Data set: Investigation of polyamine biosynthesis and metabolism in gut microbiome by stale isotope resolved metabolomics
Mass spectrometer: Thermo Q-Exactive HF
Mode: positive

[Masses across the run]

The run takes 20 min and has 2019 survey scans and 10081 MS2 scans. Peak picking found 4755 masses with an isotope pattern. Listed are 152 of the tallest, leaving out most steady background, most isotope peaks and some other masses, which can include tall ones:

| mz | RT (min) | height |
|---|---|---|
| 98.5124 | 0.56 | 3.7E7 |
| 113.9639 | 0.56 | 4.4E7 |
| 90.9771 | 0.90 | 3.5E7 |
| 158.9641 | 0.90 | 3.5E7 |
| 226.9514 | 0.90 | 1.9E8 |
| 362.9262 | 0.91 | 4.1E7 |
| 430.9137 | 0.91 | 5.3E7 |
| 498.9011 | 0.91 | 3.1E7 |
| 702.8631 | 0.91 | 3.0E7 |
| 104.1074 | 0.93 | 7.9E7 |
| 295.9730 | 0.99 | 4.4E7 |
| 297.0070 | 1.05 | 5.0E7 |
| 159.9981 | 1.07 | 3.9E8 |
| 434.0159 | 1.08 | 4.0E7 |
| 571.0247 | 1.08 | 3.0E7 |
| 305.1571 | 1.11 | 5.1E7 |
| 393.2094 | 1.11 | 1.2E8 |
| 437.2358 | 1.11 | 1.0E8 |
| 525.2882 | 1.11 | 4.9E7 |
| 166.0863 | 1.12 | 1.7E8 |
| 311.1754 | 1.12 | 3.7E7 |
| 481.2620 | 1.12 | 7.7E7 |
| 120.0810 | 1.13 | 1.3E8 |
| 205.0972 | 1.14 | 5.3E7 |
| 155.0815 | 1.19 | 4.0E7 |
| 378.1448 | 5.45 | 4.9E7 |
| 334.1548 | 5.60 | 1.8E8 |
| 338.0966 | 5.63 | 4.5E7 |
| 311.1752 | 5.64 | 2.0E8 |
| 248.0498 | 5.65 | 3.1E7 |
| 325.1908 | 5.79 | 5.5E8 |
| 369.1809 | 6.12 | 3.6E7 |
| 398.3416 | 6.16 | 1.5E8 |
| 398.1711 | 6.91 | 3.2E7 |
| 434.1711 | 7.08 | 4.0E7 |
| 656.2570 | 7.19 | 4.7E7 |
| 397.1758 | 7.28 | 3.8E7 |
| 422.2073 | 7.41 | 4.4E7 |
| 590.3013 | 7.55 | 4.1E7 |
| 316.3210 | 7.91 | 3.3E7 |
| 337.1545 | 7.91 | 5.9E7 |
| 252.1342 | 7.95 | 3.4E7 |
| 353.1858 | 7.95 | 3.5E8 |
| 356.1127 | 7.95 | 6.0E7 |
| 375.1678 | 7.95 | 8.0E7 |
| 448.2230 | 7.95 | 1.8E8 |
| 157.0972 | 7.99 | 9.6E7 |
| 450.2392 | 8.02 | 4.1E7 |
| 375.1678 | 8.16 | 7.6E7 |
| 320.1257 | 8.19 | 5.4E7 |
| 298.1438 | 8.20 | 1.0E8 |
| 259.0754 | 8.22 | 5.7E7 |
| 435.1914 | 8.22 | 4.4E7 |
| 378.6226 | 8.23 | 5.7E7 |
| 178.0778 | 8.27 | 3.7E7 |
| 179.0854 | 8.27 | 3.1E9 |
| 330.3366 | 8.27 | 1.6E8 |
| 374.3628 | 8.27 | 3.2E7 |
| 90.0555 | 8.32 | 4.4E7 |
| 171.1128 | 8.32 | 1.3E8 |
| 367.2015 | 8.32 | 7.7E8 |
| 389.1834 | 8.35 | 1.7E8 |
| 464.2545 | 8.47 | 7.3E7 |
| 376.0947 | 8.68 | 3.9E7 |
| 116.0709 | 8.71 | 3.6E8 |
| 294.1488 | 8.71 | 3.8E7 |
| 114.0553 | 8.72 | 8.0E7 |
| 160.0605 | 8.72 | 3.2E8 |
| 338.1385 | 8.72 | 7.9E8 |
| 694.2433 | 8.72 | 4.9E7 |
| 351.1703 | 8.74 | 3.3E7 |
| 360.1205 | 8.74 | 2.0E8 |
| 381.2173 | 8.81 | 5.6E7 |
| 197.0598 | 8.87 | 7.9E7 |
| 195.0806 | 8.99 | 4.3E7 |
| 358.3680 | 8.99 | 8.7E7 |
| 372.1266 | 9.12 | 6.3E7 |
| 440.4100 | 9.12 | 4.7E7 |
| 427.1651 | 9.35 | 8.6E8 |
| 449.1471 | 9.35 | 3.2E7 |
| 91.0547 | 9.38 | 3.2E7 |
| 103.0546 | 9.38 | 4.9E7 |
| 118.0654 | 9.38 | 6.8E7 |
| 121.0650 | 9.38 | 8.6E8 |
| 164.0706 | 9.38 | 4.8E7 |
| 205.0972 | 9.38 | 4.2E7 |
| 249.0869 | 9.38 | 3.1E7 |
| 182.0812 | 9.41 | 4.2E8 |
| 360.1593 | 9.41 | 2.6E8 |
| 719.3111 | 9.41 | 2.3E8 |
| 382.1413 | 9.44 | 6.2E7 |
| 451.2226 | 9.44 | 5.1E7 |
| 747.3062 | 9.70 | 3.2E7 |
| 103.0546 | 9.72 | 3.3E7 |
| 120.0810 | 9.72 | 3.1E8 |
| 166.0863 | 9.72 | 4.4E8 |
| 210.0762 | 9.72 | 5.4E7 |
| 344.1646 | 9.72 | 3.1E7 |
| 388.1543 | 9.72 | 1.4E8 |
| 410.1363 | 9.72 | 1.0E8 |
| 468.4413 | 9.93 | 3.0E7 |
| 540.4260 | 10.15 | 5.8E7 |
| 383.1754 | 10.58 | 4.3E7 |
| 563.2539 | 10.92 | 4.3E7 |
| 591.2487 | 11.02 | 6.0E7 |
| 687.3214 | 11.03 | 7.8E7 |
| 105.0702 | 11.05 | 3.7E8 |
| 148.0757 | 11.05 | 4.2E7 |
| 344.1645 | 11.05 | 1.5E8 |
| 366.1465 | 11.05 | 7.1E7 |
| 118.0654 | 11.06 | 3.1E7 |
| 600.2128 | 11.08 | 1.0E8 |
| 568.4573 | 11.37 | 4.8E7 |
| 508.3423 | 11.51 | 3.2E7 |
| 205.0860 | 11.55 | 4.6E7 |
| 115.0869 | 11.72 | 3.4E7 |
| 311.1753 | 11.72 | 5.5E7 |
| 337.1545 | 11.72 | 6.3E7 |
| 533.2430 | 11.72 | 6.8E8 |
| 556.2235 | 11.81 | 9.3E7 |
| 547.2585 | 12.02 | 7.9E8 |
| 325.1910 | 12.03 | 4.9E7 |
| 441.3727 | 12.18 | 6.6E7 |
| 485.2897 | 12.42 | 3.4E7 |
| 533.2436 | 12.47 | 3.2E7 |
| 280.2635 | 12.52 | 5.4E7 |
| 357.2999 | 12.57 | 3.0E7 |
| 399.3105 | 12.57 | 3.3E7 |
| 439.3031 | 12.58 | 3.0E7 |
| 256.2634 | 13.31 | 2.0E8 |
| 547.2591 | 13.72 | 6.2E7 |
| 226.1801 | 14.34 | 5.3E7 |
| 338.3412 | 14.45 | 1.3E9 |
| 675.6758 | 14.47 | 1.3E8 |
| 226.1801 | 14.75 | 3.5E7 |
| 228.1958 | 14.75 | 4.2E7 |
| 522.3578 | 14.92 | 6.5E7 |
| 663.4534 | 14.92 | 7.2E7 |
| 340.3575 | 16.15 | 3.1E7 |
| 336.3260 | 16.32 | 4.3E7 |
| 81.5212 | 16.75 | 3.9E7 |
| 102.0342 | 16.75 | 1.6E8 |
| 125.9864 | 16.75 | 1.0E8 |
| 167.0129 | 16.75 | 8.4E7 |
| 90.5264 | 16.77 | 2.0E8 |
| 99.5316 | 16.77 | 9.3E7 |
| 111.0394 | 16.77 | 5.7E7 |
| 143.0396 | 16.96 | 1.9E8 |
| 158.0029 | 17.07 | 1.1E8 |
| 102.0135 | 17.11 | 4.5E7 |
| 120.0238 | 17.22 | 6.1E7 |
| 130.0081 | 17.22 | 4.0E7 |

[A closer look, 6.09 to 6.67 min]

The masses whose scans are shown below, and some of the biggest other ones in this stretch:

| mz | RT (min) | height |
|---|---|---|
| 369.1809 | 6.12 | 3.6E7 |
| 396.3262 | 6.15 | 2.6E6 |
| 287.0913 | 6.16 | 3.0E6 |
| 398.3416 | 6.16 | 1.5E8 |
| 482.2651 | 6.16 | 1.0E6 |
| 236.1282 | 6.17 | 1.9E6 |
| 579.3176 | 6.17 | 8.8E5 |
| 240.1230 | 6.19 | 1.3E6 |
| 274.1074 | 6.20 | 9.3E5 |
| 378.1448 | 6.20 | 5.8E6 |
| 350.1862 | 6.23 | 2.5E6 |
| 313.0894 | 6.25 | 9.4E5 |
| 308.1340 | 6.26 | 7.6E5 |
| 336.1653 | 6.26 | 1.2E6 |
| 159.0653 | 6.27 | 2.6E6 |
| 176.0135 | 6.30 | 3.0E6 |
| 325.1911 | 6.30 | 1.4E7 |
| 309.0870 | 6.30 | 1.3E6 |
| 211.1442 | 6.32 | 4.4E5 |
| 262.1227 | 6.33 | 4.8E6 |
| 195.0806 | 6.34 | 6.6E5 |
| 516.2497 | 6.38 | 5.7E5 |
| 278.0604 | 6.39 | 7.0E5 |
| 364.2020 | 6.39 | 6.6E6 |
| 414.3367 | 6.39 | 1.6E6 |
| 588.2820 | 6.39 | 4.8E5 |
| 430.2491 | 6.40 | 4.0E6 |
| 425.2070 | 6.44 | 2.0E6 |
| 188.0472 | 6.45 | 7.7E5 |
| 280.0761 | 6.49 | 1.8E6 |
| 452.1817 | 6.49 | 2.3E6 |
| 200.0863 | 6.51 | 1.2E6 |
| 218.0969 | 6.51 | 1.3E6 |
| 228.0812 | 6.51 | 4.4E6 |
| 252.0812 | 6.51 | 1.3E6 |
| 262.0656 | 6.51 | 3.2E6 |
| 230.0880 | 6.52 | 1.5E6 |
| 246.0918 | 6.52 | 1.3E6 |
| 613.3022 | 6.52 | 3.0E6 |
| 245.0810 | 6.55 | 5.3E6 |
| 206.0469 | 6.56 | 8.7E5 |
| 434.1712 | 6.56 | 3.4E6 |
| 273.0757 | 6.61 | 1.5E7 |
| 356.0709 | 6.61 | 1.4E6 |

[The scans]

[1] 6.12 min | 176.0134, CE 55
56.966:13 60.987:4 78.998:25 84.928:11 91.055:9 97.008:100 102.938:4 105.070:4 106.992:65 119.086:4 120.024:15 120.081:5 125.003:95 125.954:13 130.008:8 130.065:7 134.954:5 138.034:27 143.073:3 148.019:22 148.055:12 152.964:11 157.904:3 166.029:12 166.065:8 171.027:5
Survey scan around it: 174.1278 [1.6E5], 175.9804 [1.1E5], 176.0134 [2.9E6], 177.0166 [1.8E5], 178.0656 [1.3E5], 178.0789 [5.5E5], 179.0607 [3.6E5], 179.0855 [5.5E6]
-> Composition C12H2NO+; not identified further. Possibly formed in the source.

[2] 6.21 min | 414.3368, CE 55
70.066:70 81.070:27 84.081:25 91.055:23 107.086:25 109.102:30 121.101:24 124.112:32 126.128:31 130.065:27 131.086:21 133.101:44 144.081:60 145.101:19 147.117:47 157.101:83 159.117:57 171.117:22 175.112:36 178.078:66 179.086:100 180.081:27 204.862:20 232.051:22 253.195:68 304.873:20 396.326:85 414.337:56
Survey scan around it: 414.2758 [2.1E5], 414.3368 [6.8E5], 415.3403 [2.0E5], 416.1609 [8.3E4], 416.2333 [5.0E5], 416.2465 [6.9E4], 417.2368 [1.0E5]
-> Tentatively Solasodine, CC1CCC2(NC1)OC1CC3C4CC=C5CC(O)CCC5(C)C4CCC3(C)C1C2C or a related isomer (C27H43NO2, [M+H]+).
Structure candidates for C27H43NO2 [M+H]+, most likely first: Solasodine, CC1CCC2(NC1)OC1CC3C4CC=C5CC(O)CCC5(C)C4CCC3(C)C1C2C (20%); CC1=C(CCC(C)CN)OC2CC3C4CC=C5CC(O)CCC5(C)C4CCC3(C)C12 (4%); not listed (76%)
Peaks: 414.337 = precursor; 180.081 = C13H10N+; 179.086 = C14H11+; 178.078 = C14H10+•; 175.112 = C12H15O+; 171.117 = C13H15+; 159.117 = C12H15+; 157.101 = C12H13+; 147.117 = C11H15+; 145.101 = C11H13+; 144.081 = C10H10N+; 133.101 = C10H13+; 131.086 = C10H11+; 130.065 = C9H8N+; 126.128 = C8H16N+; 124.112 = C8H14N+; 121.101 = C9H13+; 109.102 = C8H13+; 107.086 = C8H11+; 91.055 = C7H7+; 84.081 = C5H10N+; 81.070 = C6H9+; 70.066 = C4H8N+

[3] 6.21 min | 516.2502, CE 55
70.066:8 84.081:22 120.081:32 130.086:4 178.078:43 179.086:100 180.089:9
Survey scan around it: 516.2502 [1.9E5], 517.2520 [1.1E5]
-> Tentatively CNCCCC(NC(=O)C(Cc1ccccc1)NC(=O)OCC1c2ccccc2-c2ccccc21)C(=O)O or a related isomer (C30H33N3O5, [M+H]+).
Peaks: 179.086 = C14H11+; 178.078 = C14H10+•; 120.081 = C8H10N+; 84.081 = C5H10N+; 70.066 = C4H8N+

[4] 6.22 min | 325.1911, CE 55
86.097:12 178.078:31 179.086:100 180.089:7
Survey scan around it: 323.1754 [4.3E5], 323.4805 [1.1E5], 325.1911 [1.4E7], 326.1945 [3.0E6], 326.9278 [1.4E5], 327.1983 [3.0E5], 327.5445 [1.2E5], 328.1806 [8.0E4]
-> Composition C20H25N2O2+; not identified further. Likely class: Fluorenes.
Peaks: 179.086 = C14H11+; 178.078 = C14H10+•; 86.097 = C5H12N+

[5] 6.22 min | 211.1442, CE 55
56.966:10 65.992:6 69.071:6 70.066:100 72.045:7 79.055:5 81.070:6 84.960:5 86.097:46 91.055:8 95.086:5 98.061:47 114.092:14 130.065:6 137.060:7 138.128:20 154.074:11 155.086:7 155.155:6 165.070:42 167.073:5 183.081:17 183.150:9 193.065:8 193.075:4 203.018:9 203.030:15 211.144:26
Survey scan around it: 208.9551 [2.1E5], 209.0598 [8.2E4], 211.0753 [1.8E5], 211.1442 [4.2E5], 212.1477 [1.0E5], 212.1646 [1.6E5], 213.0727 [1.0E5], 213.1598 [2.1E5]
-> Tentatively Cyclo(proline-leucine), CC(C)CC1NC(=O)C2CCCN2C1=O or a related isomer (C11H18N2O2, [M+H]+). Likely class: Carboxylic acids and derivatives.
Peaks: 211.144 = precursor; 183.150 = C10H19N2O+ (loss of CO); 155.155 = C9H19N2+ (loss of C2O2); 154.074 = C7H10N2O2+•; 138.128 = C9H16N+ (loss of C2H3NO2); 137.060 = C8H9O2+ (loss of C3H10N2); 130.065 = C9H8N+; 114.092 = C6H12NO+ (loss of C5H7NO); 98.061 = C5H8NO+; 95.086 = C7H11+; 91.055 = C7H7+; 86.097 = C5H12N+; 81.070 = C6H9+; 79.055 = C6H7+; 72.045 = C3H6NO+; 70.066 = C4H8N+; 69.071 = C5H9+

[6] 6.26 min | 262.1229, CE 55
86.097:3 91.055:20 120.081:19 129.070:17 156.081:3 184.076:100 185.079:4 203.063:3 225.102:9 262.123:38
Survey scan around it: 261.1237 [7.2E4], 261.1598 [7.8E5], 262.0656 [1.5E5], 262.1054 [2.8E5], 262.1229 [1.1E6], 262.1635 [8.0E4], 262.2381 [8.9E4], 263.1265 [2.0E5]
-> Losses from the precursor: C6H6 to 184.076. Formula candidates: C18H16NO+, score 0.94. Top candidate: [M+H]+ of C18H15NO. Assuming C18H16NO+: fragments: 184.076 C12H10NO+, 129.070 C10H9+, 120.081 C8H10N+, 91.055 C7H7+.

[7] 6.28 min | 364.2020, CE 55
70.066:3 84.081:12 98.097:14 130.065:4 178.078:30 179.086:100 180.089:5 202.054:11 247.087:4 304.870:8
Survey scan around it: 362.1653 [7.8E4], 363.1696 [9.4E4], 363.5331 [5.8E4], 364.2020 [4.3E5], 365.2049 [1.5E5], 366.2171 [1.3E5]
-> Ion formula probably C22H26N3O2+.
Peaks: 179.086 = C14H11+; 178.078 = C14H10+•; 98.097 = C6H12N+; 84.081 = C5H10N+

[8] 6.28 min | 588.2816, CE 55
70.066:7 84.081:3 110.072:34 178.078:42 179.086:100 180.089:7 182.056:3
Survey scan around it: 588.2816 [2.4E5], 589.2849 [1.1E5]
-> Ion formula probably C32H38N5O6+.
Peaks: 179.086 = C14H11+; 178.078 = C14H10+•; 110.072 = C5H8N3+; 70.066 = C4H8N+

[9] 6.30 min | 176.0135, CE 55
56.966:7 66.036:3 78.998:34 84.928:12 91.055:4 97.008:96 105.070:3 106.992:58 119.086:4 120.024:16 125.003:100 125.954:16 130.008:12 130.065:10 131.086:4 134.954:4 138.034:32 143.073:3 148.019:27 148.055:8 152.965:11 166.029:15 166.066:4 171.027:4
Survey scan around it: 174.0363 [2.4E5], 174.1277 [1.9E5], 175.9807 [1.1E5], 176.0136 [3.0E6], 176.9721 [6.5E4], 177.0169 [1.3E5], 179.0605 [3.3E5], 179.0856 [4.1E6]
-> Losses from the precursor: CO to 148.019, CH2O2 to 130.008.

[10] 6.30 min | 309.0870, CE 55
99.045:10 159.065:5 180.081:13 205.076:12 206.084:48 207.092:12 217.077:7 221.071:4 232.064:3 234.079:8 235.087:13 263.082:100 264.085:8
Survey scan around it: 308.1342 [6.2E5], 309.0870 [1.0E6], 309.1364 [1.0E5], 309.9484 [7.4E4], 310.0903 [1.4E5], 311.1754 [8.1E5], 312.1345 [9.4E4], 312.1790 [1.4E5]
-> C17H13N2O4+; most likely C17H12N2O4 as [M+H]+. No structure assigned.
Structure candidates for C17H12N2O4 [M+H]+, most likely first: Flazin, O=C(O)c1cc2c([nH]c3ccccc32)c(-c2ccc(CO)o2)n1 (41%); Chaetominedione, O=c1[nH]c(=O)c(-c2ccc(CO)o2)c2[nH]c3ccccc3cc1-2 (14%); O=C1c2ncccc2-c2[nH]c(=O)c3cc(CO)c(CO)cc3c21 (9%); not listed (36%)
Peaks: 263.082 = C16H11N2O2+ (loss of CH2O2); 235.087 = C15H11N2O+ (loss of C2H2O3); 221.071 = C14H9N2O+ (loss of C3H4O3); 217.077 = C15H9N2+ (loss of C2H4O4); 207.092 = C14H11N2+; 206.084 = C14H10N2+•; 205.076 = C14H9N2+; 180.081 = C13H10N+; 99.045 = C5H7O2+

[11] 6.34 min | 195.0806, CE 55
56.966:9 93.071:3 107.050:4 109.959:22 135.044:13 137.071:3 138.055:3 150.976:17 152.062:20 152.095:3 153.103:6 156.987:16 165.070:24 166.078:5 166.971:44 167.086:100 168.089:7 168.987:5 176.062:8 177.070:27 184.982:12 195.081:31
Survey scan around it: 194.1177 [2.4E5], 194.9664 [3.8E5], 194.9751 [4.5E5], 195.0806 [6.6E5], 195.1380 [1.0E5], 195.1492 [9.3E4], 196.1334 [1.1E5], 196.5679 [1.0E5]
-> Composition C14H11O+; not identified further.
Peaks: 195.081 = precursor; 177.070 = C14H9+ (loss of H2O); 167.086 = C13H11+ (loss of CO); 165.070 = C13H9+ (loss of CH2O); 152.062 = C12H8+•; 107.050 = C7H7O+ (loss of C7H4)

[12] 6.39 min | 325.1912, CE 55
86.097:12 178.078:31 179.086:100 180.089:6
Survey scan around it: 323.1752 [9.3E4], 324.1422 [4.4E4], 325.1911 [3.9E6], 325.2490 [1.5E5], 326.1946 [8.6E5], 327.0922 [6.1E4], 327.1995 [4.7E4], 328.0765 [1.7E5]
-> Composition C20H25N2O2+; not identified further. Likely class: Fluorenes.
Peaks: 179.086 = C14H11+; 178.078 = C14H10+•; 86.097 = C5H12N+

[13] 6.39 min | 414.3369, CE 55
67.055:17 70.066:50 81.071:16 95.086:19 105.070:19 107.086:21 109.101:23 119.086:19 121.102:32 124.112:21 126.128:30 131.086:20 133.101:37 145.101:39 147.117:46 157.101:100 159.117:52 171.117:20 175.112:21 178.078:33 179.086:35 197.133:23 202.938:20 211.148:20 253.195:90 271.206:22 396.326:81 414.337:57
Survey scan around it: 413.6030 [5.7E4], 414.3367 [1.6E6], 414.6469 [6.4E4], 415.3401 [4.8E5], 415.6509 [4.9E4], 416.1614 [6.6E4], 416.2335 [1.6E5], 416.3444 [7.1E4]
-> [M+H]+ of Solasodine (C27H43NO2); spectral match. CC1CCC2(NC1)OC1CC3C4CC=C5CC(O)CCC5(C)C4CCC3(C)C1C2C.
Peaks: 414.337 = precursor; 271.206 = C19H27O+; 253.195 = C19H25+; 211.148 = C16H19+; 197.133 = C15H17+; 175.112 = C12H15O+; 171.117 = C13H15+; 159.117 = C12H15+; 157.101 = C12H13+; 147.117 = C11H15+; 145.101 = C11H13+; 133.101 = C10H13+; 131.086 = C10H11+; 126.128 = C8H16N+; 124.112 = C8H14N+; 121.102 = C9H13+; 119.086 = C9H11+; 109.101 = C8H13+; 107.086 = C8H11+; 105.070 = C8H9+; 95.086 = C7H11+; 81.071 = C6H9+; 70.066 = C4H8N+; 67.055 = C5H7+

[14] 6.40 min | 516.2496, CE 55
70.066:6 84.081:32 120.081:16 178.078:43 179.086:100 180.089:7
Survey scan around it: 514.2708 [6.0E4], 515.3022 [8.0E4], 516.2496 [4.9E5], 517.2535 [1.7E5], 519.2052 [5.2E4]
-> Tentatively CNCCCC(NC(=O)C(Cc1ccccc1)NC(=O)OCC1c2ccccc2-c2ccccc21)C(=O)O or a related isomer (C30H33N3O5, [M+H]+).
Peaks: 179.086 = C14H11+; 178.078 = C14H10+•; 120.081 = C8H10N+; 84.081 = C5H10N+; 70.066 = C4H8N+

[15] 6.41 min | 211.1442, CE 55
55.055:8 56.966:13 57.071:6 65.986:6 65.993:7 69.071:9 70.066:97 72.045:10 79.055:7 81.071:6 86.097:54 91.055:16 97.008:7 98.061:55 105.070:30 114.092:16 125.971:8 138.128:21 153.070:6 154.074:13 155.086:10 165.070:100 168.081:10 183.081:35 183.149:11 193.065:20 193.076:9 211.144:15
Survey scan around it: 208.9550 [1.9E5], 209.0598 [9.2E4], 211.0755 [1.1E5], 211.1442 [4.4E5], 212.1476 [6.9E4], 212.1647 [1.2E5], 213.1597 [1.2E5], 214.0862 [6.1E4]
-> Composition C11H19N2O2+; not identified further.
Peaks: 211.144 = precursor; 183.149 = C10H19N2O+ (loss of CO); 154.074 = C7H10N2O2+•; 138.128 = C9H16N+ (loss of C2H3NO2); 114.092 = C6H12NO+ (loss of C5H7NO); 105.070 = C8H9+; 98.061 = C5H8NO+; 91.055 = C7H7+; 86.097 = C5H12N+; 81.071 = C6H9+; 79.055 = C6H7+; 72.045 = C3H6NO+; 70.066 = C4H8N+; 69.071 = C5H9+; 57.071 = C4H9+; 55.055 = C4H7+

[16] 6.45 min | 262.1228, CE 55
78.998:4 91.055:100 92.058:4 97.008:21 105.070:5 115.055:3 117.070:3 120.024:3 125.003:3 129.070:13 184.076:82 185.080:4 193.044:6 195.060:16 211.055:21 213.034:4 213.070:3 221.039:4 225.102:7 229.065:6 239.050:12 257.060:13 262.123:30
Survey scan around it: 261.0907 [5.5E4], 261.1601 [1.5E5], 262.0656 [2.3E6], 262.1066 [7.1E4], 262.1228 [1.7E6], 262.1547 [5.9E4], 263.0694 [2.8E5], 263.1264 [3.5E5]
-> Losses from the precursor: C6H6 to 184.076. Formula candidates: C18H16NO+, score 0.82. Assuming C18H16NO+: assigned ions: 184.076 C12H10NO+, 129.070 C10H9+, 105.070 C8H9+, 91.055 C7H7+. The spectrum may be mixed.

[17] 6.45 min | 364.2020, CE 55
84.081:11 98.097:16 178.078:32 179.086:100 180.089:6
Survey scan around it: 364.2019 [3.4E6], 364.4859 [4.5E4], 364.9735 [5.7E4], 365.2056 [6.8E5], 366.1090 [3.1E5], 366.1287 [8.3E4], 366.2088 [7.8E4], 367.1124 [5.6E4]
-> Ion formula probably C22H26N3O2+.
Peaks: 179.086 = C14H11+; 178.078 = C14H10+•; 98.097 = C6H12N+; 84.081 = C5H10N+

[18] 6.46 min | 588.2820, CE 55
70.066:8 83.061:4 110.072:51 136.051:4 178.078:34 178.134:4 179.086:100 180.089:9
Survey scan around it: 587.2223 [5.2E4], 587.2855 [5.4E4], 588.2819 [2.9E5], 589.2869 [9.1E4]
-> Ion formula probably C32H38N5O6+.
Peaks: 179.086 = C14H11+; 178.078 = C14H10+•; 110.072 = C5H8N3+; 70.066 = C4H8N+

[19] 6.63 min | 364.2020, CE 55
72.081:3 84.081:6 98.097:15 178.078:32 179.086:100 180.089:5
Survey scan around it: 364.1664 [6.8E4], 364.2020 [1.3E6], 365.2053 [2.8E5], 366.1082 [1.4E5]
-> Ion formula probably C22H26N3O2+.
Peaks: 179.086 = C14H11+; 178.078 = C14H10+•; 98.097 = C6H12N+; 84.081 = C5H10N+

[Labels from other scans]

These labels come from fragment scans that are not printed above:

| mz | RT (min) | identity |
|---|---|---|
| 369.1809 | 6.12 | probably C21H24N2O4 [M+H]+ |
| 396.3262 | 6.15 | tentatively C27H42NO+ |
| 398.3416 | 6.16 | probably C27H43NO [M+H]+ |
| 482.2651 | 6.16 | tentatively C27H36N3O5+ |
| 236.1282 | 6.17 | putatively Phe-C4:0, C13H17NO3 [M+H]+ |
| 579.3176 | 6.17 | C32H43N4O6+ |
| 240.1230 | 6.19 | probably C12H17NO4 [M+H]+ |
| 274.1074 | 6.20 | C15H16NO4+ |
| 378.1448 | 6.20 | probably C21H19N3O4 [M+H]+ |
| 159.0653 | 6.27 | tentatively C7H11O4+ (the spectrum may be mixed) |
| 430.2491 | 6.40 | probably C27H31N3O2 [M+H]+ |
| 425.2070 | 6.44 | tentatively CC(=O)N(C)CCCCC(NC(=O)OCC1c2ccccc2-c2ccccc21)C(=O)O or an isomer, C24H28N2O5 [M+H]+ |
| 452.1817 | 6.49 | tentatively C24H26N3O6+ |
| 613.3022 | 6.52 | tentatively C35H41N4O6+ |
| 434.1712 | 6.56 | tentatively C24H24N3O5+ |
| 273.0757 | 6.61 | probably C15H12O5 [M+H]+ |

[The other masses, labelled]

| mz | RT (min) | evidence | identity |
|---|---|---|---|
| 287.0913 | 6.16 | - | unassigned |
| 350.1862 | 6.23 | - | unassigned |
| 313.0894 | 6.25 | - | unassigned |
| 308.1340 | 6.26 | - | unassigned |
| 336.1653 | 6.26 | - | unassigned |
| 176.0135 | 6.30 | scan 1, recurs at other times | probably C12H2NO+ (perhaps background, or a peak's tail) |
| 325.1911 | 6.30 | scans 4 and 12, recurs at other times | C20H25N2O2+ (perhaps background, or a peak's tail) |
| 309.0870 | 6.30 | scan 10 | probably C17H12N2O4 [M+H]+ |
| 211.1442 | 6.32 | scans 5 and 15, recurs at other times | tentatively Cyclo(proline-leucine) or an isomer, C11H18N2O2 [M+H]+ (perhaps background, or a peak's tail) |
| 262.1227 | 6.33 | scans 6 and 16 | unassigned |
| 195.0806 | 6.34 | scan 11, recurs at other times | C14H11O+ (perhaps background, or a peak's tail) |
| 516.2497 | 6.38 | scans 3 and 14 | tentatively CNCCCC(NC(=O)C(Cc1ccccc1)NC(=O)OCC1c2ccccc2-c2ccccc21)C(=O)O or an isomer, C30H33N3O5 [M+H]+ |
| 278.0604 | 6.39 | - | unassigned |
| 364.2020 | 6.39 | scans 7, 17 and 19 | tentatively C22H26N3O2+ |
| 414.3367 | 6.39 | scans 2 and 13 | putatively Solasodine, C27H43NO2 [M+H]+ |
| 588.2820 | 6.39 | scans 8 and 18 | tentatively C32H38N5O6+ |
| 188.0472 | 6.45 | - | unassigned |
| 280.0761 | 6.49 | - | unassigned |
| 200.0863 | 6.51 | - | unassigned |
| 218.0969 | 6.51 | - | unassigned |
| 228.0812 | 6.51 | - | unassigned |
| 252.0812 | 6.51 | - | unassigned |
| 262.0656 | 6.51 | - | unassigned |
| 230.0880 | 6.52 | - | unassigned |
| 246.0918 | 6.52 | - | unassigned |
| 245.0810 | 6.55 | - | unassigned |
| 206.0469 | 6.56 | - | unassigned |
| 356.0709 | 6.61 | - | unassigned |